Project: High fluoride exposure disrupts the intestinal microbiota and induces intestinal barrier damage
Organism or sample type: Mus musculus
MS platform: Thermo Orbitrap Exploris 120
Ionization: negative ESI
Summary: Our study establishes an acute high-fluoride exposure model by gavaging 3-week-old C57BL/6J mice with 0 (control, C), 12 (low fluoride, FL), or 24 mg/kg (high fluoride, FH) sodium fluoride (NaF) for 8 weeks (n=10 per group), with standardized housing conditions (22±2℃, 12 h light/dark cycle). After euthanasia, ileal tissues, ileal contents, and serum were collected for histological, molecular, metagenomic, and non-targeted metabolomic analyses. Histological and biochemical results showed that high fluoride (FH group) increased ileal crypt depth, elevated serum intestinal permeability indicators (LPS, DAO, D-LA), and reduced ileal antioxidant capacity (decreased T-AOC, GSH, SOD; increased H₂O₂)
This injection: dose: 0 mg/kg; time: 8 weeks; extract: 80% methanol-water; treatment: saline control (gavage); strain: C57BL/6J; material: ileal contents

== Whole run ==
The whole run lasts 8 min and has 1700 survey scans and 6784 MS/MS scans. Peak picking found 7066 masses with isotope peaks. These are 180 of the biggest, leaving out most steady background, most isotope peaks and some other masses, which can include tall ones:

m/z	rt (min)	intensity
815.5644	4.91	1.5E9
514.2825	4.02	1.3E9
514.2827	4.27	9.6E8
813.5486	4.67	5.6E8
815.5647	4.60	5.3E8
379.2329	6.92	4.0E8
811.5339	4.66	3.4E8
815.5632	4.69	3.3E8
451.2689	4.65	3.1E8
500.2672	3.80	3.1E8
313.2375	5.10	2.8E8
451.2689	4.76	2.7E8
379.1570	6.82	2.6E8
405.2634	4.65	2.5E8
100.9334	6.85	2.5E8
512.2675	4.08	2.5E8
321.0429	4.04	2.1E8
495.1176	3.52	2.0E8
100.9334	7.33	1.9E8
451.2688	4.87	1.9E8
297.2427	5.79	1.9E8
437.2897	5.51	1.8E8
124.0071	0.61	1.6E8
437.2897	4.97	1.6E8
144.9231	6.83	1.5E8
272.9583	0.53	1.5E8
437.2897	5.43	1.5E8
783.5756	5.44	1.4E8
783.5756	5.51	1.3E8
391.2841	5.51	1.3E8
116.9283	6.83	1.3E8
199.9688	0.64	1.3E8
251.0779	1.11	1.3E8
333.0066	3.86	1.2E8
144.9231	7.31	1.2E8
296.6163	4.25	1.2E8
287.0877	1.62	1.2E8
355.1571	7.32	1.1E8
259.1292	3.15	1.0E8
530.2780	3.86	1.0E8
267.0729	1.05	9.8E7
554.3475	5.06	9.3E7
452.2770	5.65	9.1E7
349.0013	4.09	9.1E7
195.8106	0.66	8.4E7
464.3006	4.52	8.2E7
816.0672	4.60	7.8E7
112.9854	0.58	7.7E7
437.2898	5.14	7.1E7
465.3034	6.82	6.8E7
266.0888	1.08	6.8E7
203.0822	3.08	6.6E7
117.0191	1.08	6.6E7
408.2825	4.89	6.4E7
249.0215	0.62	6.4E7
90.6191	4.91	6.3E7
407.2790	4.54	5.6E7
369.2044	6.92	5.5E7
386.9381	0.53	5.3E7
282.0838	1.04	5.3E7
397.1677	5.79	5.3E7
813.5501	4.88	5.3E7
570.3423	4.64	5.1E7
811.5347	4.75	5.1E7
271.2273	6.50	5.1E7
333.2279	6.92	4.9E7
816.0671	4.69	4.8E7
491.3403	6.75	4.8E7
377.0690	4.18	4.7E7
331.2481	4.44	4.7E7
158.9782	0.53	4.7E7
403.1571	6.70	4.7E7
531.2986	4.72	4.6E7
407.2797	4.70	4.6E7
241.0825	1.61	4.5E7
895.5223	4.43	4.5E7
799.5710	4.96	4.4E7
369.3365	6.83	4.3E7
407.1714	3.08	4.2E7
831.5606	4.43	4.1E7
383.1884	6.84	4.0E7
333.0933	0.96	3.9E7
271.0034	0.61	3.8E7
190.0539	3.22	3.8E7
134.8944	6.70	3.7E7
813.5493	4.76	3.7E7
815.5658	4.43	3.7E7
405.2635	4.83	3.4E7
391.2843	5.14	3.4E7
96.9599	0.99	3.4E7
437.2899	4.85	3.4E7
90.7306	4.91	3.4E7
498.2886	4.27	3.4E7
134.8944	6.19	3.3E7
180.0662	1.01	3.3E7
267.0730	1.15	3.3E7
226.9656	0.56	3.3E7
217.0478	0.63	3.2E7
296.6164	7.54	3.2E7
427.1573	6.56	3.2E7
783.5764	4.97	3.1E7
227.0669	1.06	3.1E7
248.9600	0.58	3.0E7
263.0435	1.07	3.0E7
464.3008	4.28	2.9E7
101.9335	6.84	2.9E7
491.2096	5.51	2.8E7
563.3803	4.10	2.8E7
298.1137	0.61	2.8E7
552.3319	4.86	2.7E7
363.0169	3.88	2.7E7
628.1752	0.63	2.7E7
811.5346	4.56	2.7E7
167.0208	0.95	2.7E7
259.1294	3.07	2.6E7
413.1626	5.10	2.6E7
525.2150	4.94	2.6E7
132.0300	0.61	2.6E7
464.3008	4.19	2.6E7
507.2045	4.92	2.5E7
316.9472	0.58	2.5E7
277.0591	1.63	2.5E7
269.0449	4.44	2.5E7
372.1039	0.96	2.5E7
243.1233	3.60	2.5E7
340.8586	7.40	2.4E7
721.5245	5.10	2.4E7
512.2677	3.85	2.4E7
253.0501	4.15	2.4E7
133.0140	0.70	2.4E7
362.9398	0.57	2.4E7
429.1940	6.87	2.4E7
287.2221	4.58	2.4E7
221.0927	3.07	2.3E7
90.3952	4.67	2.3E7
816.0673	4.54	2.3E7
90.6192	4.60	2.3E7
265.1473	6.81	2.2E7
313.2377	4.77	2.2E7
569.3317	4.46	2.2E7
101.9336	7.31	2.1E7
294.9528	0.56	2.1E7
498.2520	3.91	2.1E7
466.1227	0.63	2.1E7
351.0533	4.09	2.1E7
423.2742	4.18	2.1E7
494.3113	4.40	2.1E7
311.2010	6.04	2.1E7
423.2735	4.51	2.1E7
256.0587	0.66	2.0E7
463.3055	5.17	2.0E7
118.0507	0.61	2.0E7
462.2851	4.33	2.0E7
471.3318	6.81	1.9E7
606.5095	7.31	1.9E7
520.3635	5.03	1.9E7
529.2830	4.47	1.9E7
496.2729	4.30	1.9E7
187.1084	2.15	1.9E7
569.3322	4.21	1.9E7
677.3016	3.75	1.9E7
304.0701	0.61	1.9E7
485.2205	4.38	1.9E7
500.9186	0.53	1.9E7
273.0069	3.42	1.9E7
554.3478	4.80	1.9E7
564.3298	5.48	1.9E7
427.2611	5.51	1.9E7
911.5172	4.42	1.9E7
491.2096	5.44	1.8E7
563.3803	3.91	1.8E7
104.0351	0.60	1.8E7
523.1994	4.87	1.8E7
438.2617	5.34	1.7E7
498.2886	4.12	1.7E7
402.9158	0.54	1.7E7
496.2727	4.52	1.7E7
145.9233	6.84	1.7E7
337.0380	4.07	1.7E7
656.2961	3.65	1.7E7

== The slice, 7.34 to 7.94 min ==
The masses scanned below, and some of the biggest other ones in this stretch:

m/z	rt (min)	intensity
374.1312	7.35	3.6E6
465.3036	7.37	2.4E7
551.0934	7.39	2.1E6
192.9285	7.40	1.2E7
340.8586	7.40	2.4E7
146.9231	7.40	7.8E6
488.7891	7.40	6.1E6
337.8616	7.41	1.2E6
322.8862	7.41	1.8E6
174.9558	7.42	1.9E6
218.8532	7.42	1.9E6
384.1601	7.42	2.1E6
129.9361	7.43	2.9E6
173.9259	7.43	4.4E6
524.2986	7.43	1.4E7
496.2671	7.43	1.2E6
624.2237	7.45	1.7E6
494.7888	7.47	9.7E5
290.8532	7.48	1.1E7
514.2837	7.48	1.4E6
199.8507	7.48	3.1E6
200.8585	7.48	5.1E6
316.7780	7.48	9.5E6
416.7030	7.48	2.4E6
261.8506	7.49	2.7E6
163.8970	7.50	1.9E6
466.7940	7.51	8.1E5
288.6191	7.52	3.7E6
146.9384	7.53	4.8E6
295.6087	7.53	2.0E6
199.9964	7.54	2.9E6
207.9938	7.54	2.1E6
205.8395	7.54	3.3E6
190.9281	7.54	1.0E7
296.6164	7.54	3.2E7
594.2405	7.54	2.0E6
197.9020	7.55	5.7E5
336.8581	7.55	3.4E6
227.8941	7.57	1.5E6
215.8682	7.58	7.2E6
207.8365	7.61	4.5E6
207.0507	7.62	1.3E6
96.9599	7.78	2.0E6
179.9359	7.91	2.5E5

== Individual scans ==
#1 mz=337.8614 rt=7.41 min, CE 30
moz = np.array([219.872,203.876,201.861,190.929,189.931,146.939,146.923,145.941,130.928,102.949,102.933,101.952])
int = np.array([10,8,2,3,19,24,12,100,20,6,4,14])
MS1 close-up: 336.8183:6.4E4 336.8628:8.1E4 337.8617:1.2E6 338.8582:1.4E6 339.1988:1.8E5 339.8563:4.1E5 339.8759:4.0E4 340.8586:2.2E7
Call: Reads as inorganic or metal-containing ion. Estimated probability 0.80.

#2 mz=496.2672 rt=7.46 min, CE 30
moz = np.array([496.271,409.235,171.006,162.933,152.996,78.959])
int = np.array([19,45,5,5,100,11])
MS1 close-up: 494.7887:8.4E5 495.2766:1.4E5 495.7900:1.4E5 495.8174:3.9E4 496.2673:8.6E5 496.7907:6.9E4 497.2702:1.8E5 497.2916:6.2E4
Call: Likely the lipid LPS 16:0 (C22H44NO9P, [M-H]-). Estimated probability 0.86.
Fragment ions: 78.959 O3P- | 152.996 C3H6O5P- | 171.006 C3H8O6P- | 409.235 C19H38O7P- (loss of C3H5NO2) | 496.271 C22H43NO9P- (precursor)

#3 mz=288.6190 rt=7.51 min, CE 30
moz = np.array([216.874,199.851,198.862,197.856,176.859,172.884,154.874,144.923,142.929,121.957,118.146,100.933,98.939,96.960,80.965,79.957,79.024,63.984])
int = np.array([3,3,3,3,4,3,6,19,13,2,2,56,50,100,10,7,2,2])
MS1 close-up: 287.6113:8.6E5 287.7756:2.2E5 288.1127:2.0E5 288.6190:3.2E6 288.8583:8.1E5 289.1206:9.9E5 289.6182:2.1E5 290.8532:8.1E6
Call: Reads as multiply charged ion. Another ion of the same compound would help confirm this. Estimated probability 0.90.

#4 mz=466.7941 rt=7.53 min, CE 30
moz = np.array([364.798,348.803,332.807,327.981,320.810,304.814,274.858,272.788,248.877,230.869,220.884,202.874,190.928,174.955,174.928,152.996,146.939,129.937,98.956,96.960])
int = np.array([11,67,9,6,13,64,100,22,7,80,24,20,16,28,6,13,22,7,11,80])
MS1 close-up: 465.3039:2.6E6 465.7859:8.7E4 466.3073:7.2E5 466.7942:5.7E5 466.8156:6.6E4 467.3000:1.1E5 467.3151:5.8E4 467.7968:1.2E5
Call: Reads as inorganic or metal-containing ion. Estimated probability 0.80. The spectrum may be mixed.

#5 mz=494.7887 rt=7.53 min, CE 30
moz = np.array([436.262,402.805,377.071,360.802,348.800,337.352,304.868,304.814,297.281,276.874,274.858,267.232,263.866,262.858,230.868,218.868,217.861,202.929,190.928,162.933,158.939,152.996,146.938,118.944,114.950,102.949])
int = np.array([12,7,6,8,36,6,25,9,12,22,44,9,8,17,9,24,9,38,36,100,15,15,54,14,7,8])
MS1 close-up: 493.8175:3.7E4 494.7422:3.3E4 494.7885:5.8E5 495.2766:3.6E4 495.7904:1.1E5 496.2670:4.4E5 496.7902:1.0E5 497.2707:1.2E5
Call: Reads as inorganic or metal-containing ion. Estimated probability 0.80.

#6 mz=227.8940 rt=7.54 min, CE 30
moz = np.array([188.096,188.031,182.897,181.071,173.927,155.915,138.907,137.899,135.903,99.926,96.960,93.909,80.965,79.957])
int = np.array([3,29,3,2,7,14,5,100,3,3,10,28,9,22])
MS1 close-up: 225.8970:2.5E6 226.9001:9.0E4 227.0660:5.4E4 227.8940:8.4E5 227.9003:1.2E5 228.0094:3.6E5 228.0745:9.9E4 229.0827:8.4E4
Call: Reads as inorganic or metal-containing ion. Estimated probability 0.80.

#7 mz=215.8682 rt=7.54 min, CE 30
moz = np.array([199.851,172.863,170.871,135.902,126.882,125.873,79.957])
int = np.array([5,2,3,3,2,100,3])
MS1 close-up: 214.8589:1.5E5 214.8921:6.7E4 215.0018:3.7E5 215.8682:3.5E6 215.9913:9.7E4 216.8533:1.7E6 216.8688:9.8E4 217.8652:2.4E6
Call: Reads as inorganic or metal-containing ion. Estimated probability 0.80.

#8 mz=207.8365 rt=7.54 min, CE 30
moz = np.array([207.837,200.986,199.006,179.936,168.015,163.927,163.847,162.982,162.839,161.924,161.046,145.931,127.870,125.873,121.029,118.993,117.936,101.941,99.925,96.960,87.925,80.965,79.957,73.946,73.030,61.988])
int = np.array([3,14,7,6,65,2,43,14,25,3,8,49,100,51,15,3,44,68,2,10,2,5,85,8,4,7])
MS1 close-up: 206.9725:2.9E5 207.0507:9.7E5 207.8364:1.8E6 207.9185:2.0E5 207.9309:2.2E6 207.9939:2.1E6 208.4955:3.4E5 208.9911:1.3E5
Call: Reads as inorganic or metal-containing ion. Estimated probability 0.80. The spectrum may be mixed.

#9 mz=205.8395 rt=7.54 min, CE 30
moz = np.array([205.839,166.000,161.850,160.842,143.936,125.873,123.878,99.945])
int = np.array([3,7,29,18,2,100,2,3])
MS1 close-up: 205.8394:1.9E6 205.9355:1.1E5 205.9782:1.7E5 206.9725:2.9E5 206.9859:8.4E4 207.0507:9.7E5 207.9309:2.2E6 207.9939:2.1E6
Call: Reads as inorganic or metal-containing ion. Estimated probability 0.80.

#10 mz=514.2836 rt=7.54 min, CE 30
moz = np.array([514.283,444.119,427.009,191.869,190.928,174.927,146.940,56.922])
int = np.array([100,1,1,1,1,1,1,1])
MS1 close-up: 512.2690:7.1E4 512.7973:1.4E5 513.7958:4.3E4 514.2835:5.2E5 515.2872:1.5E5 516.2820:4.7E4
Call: Ion formula probably C26H44NO7S-. May be an in-source fragment.

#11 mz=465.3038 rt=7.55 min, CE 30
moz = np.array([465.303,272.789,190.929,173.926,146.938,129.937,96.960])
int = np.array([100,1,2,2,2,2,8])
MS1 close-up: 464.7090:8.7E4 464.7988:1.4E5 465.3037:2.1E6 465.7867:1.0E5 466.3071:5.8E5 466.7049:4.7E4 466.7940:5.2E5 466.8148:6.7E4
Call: Ion C27H45O4S-, likely [M-H]- of C27H46O4S; structure open. Estimated probability 0.83. Likely class: Steroids and steroid derivatives.
Fragment ions: 96.960 HO4S- | 465.303 C27H45O4S- (precursor)
Chance of each structure for C27H46O4S [M-H]-: CC(C)CCCC(C)C1CC=C2C3CCC4CC(OS(=O)(=O)O)CCC4(C)C3CCC21C (in silico) 0.07 | CC(CCC(C)(C)C)C1CCC2C3CC=C4CC(OS(=O)(=O)O)CCC4(C)C3CCC12C 0.04 | other 0.89

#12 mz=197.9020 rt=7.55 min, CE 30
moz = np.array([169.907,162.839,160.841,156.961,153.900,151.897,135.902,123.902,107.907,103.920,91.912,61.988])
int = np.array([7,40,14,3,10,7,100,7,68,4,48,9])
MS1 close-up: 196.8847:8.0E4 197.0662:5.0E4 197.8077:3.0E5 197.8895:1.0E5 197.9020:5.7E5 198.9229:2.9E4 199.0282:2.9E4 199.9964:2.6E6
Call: Reads as inorganic or metal-containing ion. Estimated probability 0.80.

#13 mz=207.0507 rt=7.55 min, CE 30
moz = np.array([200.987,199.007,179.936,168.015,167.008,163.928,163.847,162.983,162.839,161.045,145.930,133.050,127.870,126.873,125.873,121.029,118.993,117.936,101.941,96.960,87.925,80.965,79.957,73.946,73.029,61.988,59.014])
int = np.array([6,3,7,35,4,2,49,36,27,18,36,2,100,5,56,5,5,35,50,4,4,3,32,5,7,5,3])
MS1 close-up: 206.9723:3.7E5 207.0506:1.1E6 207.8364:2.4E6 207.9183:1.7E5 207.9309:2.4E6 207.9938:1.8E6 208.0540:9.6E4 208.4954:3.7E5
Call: The ion is C7H11O7-. A better scan would help confirm this. Some main peaks are unassigned, so the spectrum may be mixed. The spectrum may be mixed.

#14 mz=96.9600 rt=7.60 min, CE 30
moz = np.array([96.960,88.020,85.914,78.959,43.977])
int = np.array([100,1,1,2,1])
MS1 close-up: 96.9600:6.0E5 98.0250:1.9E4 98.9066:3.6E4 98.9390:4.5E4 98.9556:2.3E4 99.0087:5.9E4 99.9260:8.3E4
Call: Ion formula probably HO4S-. May be an in-source fragment.

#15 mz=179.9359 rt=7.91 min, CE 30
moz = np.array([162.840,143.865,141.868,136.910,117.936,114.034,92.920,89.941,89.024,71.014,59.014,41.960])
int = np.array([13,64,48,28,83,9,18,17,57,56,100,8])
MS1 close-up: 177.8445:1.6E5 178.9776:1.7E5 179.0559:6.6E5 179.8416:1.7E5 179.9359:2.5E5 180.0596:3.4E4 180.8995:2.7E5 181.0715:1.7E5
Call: Formula: undetermined. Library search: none.

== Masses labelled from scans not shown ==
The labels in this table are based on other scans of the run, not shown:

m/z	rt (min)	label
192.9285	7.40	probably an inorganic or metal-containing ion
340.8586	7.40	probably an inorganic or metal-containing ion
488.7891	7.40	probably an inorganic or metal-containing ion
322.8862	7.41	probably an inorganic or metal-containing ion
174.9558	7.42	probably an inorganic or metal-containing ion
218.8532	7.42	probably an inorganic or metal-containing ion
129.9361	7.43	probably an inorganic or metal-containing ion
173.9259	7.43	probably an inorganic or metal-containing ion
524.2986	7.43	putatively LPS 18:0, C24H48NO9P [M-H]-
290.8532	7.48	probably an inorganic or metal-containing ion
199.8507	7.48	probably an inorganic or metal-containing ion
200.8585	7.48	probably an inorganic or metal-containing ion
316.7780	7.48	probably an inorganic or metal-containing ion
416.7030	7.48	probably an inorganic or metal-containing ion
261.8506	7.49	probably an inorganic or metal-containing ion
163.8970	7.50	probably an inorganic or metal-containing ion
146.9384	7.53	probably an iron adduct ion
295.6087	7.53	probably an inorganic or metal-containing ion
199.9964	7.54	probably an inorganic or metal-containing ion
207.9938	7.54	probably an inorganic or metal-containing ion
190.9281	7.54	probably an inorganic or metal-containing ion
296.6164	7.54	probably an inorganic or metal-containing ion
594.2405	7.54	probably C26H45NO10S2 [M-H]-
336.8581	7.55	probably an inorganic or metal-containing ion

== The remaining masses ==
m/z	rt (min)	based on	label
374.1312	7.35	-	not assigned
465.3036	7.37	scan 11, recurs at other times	probably C27H46O4S [M-H]- (perhaps background, or a peak's tail)
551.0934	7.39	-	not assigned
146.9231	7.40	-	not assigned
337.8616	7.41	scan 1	probably an inorganic or metal-containing ion
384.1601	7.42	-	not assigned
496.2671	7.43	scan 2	likely LPS 16:0, C22H44NO9P [M-H]-
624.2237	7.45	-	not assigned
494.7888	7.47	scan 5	probably an inorganic or metal-containing ion
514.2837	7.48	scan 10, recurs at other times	tentatively C26H44NO7S- (perhaps background, or a peak's tail)
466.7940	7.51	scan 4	probably an inorganic or metal-containing ion
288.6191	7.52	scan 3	probably a multiply charged ion
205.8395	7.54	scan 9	probably an inorganic or metal-containing ion
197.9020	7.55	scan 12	probably an inorganic or metal-containing ion
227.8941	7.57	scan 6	probably an inorganic or metal-containing ion
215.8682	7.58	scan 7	probably an inorganic or metal-containing ion
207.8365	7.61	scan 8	probably an inorganic or metal-containing ion
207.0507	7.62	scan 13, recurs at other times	probably C7H11O7- (the spectrum may be mixed) (perhaps background, or a peak's tail)
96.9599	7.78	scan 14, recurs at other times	tentatively HO4S- (perhaps background, or a peak's tail)
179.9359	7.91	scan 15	not assigned